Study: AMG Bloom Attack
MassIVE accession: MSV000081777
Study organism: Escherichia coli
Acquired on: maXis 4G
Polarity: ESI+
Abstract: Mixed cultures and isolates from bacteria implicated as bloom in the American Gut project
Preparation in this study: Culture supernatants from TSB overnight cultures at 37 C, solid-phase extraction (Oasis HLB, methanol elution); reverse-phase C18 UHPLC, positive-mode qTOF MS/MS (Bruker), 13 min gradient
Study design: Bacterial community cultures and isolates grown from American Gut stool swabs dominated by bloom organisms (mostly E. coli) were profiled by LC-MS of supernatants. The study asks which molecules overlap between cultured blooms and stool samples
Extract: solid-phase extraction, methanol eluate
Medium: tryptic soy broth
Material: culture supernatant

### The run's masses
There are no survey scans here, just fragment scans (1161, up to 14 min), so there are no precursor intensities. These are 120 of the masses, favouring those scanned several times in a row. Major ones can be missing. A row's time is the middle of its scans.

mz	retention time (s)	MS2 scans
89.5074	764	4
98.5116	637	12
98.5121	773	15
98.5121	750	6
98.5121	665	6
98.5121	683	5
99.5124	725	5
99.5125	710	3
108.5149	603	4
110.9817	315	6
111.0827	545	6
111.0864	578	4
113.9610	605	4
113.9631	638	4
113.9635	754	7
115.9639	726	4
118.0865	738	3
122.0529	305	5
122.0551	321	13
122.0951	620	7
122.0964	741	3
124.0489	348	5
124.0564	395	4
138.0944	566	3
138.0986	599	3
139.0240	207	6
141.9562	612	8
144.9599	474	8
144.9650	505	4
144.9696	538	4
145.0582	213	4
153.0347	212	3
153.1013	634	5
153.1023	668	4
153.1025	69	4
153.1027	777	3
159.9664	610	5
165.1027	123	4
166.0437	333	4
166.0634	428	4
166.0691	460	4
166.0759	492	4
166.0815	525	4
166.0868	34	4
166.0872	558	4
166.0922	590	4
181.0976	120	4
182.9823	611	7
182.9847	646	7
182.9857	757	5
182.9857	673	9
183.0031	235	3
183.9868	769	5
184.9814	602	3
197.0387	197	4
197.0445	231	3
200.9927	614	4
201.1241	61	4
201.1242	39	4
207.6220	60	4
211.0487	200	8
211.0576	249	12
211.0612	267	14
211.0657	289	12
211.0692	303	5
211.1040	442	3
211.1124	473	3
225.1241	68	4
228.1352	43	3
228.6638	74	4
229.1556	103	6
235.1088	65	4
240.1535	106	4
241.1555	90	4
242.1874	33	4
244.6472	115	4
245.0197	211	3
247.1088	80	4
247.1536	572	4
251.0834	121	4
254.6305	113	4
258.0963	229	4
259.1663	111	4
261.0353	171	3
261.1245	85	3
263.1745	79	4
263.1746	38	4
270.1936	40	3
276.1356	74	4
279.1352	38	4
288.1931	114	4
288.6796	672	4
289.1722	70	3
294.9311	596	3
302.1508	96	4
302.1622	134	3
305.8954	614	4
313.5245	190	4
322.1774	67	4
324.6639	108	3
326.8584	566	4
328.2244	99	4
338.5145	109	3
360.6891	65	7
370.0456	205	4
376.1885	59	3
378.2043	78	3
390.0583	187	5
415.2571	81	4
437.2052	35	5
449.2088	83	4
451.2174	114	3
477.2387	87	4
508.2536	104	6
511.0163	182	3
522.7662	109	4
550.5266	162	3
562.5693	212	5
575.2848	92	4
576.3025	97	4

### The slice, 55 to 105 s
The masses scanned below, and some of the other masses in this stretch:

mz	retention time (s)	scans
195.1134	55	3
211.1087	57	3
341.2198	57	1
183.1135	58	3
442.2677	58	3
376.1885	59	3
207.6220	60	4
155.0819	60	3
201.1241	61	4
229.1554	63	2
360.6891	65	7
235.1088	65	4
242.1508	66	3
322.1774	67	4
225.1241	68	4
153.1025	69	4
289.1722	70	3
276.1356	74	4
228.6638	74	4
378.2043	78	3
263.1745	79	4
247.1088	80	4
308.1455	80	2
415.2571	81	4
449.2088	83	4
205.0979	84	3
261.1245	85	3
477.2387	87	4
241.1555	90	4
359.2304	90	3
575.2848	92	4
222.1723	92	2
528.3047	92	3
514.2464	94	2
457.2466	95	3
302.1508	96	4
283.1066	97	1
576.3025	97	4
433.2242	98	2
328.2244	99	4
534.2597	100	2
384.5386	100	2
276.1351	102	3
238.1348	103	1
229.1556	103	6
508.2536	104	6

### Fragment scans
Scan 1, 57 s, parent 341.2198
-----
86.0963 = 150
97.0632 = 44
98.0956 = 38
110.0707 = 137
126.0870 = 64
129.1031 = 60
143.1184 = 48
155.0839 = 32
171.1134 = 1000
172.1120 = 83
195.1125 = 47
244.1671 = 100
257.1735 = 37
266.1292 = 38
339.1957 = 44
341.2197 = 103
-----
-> The ion at 171.1134 would be the monomer if this is a proton-bound dimer. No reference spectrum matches. Tentative formulas, best first: C21H29N2O2+, score 0.11. Small ions: 172.1120 C12H14N+, 86.0963 C5H12N+.

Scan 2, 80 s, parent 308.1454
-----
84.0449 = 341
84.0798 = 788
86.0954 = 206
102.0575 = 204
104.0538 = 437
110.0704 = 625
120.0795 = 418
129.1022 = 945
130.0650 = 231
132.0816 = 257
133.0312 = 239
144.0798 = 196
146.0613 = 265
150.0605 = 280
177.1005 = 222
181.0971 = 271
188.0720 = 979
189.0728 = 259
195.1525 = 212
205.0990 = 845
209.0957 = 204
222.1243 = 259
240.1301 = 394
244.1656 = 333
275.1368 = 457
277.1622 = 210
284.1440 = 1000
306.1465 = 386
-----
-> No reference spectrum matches. Formula: undetermined. Small ions: 130.0650 C9H8N+, 86.0954 C5H12N+, 84.0798 C5H10N+, 84.0449 C4H6NO+.

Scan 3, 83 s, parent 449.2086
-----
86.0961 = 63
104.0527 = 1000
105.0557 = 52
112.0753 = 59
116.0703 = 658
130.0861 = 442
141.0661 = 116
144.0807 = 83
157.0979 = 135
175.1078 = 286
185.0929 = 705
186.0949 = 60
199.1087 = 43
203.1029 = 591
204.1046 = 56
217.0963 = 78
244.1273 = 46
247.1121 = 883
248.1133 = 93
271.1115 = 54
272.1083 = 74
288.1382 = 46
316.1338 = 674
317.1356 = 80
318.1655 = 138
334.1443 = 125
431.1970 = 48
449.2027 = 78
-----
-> [M+H]+ of C18H32N4O7S; a weak lead is CSCCC(NC(=O)C(NC(=O)C(N)C(C)O)C(C)O)C(=O)N1CCCC1C(=O)O or something close to it. (p = 0.53). Class: Carboxylic acids and derivatives.
Peak assignments:
  m/z 86.0961 C5H12N+
  m/z 104.0527 C4H10NS+
  m/z 112.0753 C6H10NO+
  m/z 116.0703 C5H10NO2+
  m/z 130.0861 C6H12NO2+
  m/z 141.0661 C6H9N2O2+
  m/z 144.0807 C10H10N+
  m/z 157.0979 C7H13N2O2+
  m/z 175.1078 C7H15N2O3+
  m/z 185.0929 C8H13N2O3+
  m/z 199.1087 C9H15N2O3+
  m/z 203.1029 C8H15N2O4+
  m/z 217.0963 C12H13N2O2+
  m/z 244.1273 C10H18N3O4+
  m/z 271.1115 C12H19N2O3S+ (C6H14N2O4 lost)
  m/z 316.1338 C13H22N3O4S+ (C5H11NO3 lost)
  m/z 334.1443 C13H24N3O5S+ (C5H9NO2 lost)
  m/z 431.1970 C18H31N4O6S+ (H2O lost)
  m/z 449.2027 C18H33N4O7S+ (precursor)

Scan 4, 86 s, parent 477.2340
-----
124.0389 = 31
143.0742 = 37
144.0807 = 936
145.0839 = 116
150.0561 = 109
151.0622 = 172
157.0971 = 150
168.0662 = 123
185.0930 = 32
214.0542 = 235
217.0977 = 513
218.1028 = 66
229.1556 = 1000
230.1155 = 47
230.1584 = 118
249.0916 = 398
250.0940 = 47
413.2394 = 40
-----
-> Ion C20H37N4O7S+, likely [M+H]+ of C20H36N4O7S; structure open. (p = 0.86). Class: Polypeptides. A better scan would help confirm this.
Peak assignments:
  m/z 144.0807 C10H10N+
  m/z 157.0971 C7H13N2O2+
  m/z 168.0662 C8H10NO3+
  m/z 229.1556 C11H21N2O3+
Structure candidates for C20H36N4O7S [M+H]+, most likely first:
  CCC(C)C(NC(=O)C1CCCN1C(=O)C(CCS(C)=O)NC(=O)C(N)C(C)O)C(=O)O (in silico) (0.07)
  CC(C)CC(NC(=O)C1CCCN1C(=O)C(CCS(C)=O)NC(=O)C(N)C(C)O)C(=O)O (in silico) (0.03)
  not listed (0.90)

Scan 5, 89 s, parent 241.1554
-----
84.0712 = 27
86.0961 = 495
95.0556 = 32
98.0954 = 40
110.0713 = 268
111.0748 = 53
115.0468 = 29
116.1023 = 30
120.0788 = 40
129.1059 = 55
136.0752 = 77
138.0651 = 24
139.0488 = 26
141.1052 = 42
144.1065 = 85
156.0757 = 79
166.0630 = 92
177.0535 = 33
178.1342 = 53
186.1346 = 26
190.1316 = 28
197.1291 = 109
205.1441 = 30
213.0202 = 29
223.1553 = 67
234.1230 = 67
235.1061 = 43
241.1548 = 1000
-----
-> Ion formula probably C12H21N2O3+. A better scan would help confirm this. (p = 0.80).
Peak assignments:
  m/z 86.0961 C5H12N+ (C7H9NO3 lost)
  m/z 98.0954 C6H12N+ (C6H9NO3 lost)
  m/z 120.0788 C8H10N+ (C4H11NO3 lost)
  m/z 136.0752 C8H10NO+ (C4H11NO2 lost)
  m/z 139.0488 C6H7N2O2+ (C6H14O lost)
  m/z 197.1291 C10H17N2O2+ (C2H4O lost)
  m/z 241.1548 C12H21N2O3+ (precursor)

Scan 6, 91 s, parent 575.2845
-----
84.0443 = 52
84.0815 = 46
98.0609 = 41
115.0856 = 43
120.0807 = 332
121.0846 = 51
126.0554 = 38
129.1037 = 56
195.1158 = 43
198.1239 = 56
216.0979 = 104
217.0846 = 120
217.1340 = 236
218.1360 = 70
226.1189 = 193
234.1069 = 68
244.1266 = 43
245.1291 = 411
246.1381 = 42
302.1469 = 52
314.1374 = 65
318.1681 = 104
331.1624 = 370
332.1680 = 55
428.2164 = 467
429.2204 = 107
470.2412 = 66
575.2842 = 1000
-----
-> [M+H]+ of C27H38N6O8; probably NC(=O)CCC(NC(=O)C1CCCN1C(=O)C1CCCN1C(=O)C(N)Cc1ccccc1)C(=O)NC(CO)C(=O)O or a near isomer. (p = 0.75).
Peak assignments:
  m/z 84.0443 C4H6NO+
  m/z 84.0815 C5H10N+
  m/z 98.0609 C5H8NO+
  m/z 115.0856 C5H11N2O+
  m/z 120.0807 C8H10N+
  m/z 126.0554 C6H8NO2+
  m/z 195.1158 C15H15+
  m/z 198.1239 C9H16N3O2+
  m/z 216.0979 C8H14N3O4+
  m/z 217.1340 C13H17N2O+
  m/z 226.1189 C10H16N3O3+
  m/z 234.1069 C8H16N3O5+
  m/z 245.1291 C14H17N2O2+
  m/z 470.2412 C24H32N5O5+ (C3H7NO3 lost)
  m/z 575.2842 C27H39N6O8+ (precursor)

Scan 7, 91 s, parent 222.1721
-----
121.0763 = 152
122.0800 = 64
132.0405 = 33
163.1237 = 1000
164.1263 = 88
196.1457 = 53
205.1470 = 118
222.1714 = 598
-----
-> Ion C11H20N5+, likely [M+H]+ of C11H19N5; structure open. A better scan would help confirm this. (p = 0.89).
Peak assignments:
  m/z 121.0763 C7H9N2+ (C4H11N3 lost)
  m/z 163.1237 C10H15N2+ (CH5N3 lost)
  m/z 222.1714 C11H20N5+ (precursor)

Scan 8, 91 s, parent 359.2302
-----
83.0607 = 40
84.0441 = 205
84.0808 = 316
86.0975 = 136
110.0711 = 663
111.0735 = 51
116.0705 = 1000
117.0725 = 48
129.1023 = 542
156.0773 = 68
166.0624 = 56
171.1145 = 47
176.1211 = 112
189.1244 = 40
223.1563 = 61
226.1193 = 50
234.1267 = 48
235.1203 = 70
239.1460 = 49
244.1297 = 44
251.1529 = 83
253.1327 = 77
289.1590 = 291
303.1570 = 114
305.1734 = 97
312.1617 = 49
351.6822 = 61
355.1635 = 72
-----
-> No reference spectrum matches. Formula: undetermined. Small ions: 116.0705 C5H10NO2+, 86.0975 C5H12N+, 84.0808 C5H10N+.

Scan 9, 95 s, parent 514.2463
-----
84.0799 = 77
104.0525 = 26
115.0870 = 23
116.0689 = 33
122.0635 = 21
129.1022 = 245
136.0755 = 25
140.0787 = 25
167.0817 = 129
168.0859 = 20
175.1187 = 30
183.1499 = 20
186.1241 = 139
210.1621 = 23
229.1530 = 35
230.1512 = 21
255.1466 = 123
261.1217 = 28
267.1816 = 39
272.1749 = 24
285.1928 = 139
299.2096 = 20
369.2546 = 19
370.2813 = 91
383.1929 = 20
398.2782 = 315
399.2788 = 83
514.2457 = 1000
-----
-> Ion formula probably C21H36N7O6S+. (p = 0.56).
Peak assignments:
  m/z 84.0799 C5H10N+
  m/z 104.0525 C4H10NS+
  m/z 115.0870 C5H11N2O+
  m/z 122.0635 C4H12NOS+
  m/z 129.1022 C6H13N2O+
  m/z 136.0755 C8H10NO+
  m/z 167.0817 C8H11N2O2+
  m/z 175.1187 C6H15N4O2+
  m/z 183.1499 C10H19N2O+
  m/z 186.1241 C8H16N3O2+
  m/z 229.1530 C11H21N2O3+
  m/z 261.1217 C14H17N2O3+
  m/z 272.1749 C16H22N3O+
  m/z 370.2813 C18H36N5O3+ (C3N2O3S lost)
  m/z 398.2782 C19H36N5O4+ (C2N2O2S lost)
  m/z 514.2457 C21H36N7O6S+ (precursor)

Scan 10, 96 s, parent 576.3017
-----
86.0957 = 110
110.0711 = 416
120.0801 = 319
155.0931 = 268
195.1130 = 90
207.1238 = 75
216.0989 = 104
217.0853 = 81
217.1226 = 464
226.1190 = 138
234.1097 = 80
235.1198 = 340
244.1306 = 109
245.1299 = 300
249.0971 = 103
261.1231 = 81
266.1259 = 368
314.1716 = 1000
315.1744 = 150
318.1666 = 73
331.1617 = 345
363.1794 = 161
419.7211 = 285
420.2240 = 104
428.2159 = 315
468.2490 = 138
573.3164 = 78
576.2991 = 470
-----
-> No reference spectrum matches. Formula: undetermined. Small ions: 86.0957 C5H12N+.

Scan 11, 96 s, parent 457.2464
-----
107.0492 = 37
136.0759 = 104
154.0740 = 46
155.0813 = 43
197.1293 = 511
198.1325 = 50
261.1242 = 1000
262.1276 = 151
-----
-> [M+H]+ of C24H32N4O5; a weak lead is Mabetailiamide, CC(C)C1NC(=O)C2CCCN2C(=O)C(Cc2ccc(O)cc2)NC(=O)C2CCCN2C1=O or something close to it. (p = 0.60). Class: Carboxylic acids and derivatives.
Peak assignments:
  m/z 136.0759 C8H10NO+
  m/z 155.0813 C7H11N2O2+
  m/z 197.1293 C10H17N2O2+

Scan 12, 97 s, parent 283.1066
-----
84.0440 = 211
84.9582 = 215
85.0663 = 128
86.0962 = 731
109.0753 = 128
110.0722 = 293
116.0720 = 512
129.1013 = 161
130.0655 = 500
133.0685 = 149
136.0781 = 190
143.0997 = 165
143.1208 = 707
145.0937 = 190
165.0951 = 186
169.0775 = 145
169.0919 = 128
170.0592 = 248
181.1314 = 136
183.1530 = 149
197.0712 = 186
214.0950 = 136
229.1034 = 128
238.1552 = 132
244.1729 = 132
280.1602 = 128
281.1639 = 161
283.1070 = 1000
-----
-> Composition C14H16N2NaO3+; not identified further. Another ion of the same compound would help confirm this.

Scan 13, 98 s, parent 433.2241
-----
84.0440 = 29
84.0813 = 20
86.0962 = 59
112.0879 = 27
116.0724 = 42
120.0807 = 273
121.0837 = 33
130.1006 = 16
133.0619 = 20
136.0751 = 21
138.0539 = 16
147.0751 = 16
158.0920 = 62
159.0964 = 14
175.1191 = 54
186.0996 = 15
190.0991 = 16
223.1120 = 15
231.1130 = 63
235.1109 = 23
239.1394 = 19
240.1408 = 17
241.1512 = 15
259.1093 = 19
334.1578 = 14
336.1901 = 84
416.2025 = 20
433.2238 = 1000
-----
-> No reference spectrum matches. Formula: undetermined. Small ions: 120.0807 C8H10N+, 86.0962 C5H12N+, 84.0813 C5H10N+.

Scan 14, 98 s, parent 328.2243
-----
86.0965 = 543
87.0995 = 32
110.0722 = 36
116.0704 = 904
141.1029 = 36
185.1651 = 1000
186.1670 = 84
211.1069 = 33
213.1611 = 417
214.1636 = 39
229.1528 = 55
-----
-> Ion C16H30N3O4+, likely [M+H]+ of C16H29N3O4; structure open. (p = 0.96). Class: Carboxylic acids and derivatives.
Peak assignments:
  m/z 86.0965 C5H12N+
  m/z 116.0704 C5H10NO2+
  m/z 185.1651 C10H21N2O+ (C6H9NO3 lost)
  m/z 213.1611 C11H21N2O2+ (C5H9NO2 lost)
  m/z 229.1528 C11H21N2O3+ (C5H9NO lost)
Structure candidates for C16H29N3O4 [M+H]+, most likely first:
  Ile-Val-Pro, CCC(C)C(N)C(=O)NC(C(=O)N1CCCC1C(=O)O)C(C)C (0.10)
  Val-Ile-Pro, CCC(C)C(NC(=O)C(N)C(C)C)C(=O)N1CCCC1C(=O)O (0.08)
  Leu-Val-Pro, CC(C)CC(N)C(=O)NC(C(=O)N1CCCC1C(=O)O)C(C)C (0.06)
  Val-Leu-Pro, CC(C)CC(NC(=O)C(N)C(C)C)C(=O)N1CCCC1C(=O)O (0.04)
  not listed (0.72)

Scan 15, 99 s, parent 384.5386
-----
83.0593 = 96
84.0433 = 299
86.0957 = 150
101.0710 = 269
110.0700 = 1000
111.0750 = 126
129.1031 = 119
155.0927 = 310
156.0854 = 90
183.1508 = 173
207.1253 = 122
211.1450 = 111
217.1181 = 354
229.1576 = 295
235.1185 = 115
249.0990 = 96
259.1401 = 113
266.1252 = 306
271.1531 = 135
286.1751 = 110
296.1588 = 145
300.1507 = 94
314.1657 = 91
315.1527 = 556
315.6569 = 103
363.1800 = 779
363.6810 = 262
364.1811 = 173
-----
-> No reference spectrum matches. Formula: undetermined. Small ions: 101.0710 C4H9N2O+, 86.0957 C5H12N+.

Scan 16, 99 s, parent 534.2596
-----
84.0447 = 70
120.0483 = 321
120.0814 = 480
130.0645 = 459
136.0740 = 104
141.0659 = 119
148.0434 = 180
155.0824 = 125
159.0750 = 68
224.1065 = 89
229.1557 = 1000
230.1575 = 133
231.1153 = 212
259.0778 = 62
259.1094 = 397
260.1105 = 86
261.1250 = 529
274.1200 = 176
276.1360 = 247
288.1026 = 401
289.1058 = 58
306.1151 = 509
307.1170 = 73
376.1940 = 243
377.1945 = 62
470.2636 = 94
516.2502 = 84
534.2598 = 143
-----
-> Ion C22H40N5O8S+, likely [M+H]+ of C22H39N5O8S; structure open. (p = 0.92). Class: Polypeptides. A better scan would help confirm this.
Peak assignments:
  m/z 84.0447 C4H6NO+
  m/z 120.0483 C4H10NOS+
  m/z 120.0814 C8H10N+
  m/z 130.0645 C9H8N+
  m/z 141.0659 C6H9N2O2+
  m/z 148.0434 C5H10NO2S+
  m/z 155.0824 C7H11N2O2+
  m/z 159.0750 C6H11N2O3+
  m/z 259.0778 C15H15O2S+
  m/z 306.1151 C12H20NO8+
  m/z 516.2502 C22H38N5O7S+ (H2O lost)
  m/z 534.2598 C22H40N5O8S+ (precursor)

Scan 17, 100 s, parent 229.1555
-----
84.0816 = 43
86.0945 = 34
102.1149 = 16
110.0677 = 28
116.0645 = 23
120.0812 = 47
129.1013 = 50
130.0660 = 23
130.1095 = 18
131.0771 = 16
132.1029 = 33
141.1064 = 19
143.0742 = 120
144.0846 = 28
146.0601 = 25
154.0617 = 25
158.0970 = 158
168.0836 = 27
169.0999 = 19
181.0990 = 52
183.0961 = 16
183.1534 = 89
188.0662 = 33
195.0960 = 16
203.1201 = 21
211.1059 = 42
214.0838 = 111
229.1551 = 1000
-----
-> Ion formula probably C11H21N2O3+. A better scan would help confirm this.

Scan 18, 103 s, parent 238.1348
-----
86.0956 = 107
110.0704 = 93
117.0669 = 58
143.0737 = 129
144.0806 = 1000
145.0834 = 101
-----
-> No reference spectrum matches. Tentative formulas, best first: C15H16N3+, score 0.62. Top candidate: [M+H]+ of C15H15N3. If C15H16N3+: peaks explained: 144.0806 C10H10N+, 110.0704 C5H8N3+.

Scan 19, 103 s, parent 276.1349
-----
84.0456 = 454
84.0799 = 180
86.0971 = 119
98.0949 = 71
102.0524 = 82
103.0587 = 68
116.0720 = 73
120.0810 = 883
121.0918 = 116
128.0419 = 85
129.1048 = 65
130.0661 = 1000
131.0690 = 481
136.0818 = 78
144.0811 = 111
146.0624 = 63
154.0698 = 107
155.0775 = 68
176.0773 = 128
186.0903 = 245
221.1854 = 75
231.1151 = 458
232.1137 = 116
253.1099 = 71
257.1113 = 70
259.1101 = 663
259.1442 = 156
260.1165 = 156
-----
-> [M+H]+ of C14H17N3O3; a weak lead is Cyclo(S-Phe-S-Gln), NC(=O)CCC1NC(=O)C(Cc2ccccc2)NC1=O or something close to it. (p = 0.69). Class: Carboxylic acids and derivatives.
Peak assignments:
  m/z 84.0456 C4H6NO+ (C10H12N2O2 lost)
  m/z 84.0799 C5H10N+ (C9H8N2O3 lost)
  m/z 86.0971 C5H12N+ (C9H6N2O3 lost)
  m/z 98.0949 C6H12N+ (C8H6N2O3 lost)
  m/z 120.0810 C8H10N+ (C6H8N2O3 lost)
  m/z 130.0661 C9H8N+ (C5H10N2O3 lost)
  m/z 144.0811 C10H10N+ (C4H8N2O3 lost)
  m/z 186.0903 C12H12NO+ (C2H6N2O2 lost)

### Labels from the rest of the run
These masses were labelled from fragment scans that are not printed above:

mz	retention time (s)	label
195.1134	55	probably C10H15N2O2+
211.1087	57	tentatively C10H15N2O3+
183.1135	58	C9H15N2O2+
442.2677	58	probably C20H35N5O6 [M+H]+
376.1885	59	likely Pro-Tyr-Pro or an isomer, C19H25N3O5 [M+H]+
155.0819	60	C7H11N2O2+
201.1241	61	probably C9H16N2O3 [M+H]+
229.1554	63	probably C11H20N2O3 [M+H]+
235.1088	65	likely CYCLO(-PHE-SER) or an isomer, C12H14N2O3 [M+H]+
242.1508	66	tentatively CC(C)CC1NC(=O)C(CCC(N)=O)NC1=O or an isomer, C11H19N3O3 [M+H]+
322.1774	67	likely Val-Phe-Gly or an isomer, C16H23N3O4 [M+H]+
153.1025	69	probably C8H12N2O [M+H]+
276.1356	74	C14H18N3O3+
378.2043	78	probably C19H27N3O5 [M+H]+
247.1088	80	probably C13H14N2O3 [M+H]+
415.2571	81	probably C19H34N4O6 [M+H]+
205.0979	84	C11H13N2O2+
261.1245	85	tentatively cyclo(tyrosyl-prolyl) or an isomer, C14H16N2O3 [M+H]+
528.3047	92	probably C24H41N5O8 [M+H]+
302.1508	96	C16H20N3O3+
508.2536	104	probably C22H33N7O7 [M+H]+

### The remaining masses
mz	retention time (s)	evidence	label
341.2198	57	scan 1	unlabelled
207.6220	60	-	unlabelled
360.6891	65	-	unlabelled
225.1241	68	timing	probably [M+H-NH3]+ of the molecule that gives 242.1508 (tentatively CC(C)CC1NC(=O)C(CCC(N)=O)NC1=O or an isomer)
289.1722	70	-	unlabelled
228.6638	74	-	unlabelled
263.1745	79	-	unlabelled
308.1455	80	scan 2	unlabelled
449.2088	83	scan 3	tentatively CSCCC(NC(=O)C(NC(=O)C(N)C(C)O)C(C)O)C(=O)N1CCCC1C(=O)O or an isomer, C18H32N4O7S [M+H]+
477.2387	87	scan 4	probably C20H36N4O7S [M+H]+
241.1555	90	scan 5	tentatively C12H21N2O3+
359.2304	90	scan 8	unlabelled
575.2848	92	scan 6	likely NC(=O)CCC(NC(=O)C1CCCN1C(=O)C1CCCN1C(=O)C(N)Cc1ccccc1)C(=O)NC(CO)C(=O)O or an isomer, C27H38N6O8 [M+H]+
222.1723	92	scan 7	probably C11H19N5 [M+H]+
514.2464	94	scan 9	tentatively C21H36N7O6S+
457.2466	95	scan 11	tentatively Mabetailiamide or an isomer, C24H32N4O5 [M+H]+
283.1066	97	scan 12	probably C14H16N2NaO3+
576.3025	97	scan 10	unlabelled
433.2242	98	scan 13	unlabelled
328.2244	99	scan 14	probably C16H29N3O4 [M+H]+
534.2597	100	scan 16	probably C22H39N5O8S [M+H]+
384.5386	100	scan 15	unlabelled
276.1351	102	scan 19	tentatively Cyclo(S-Phe-S-Gln) or an isomer, C14H17N3O3 [M+H]+
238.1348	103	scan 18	unlabelled
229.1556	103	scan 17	tentatively C11H21N2O3+

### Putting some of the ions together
- At 66 s, 2 masses probably come from one molecule, tentatively CC(C)CC1NC(=O)C(CCC(N)=O)NC1=O or an isomer (C11H19N3O3): 242.1508 [M+H]+ and 225.1241 [M+H-NH3]+.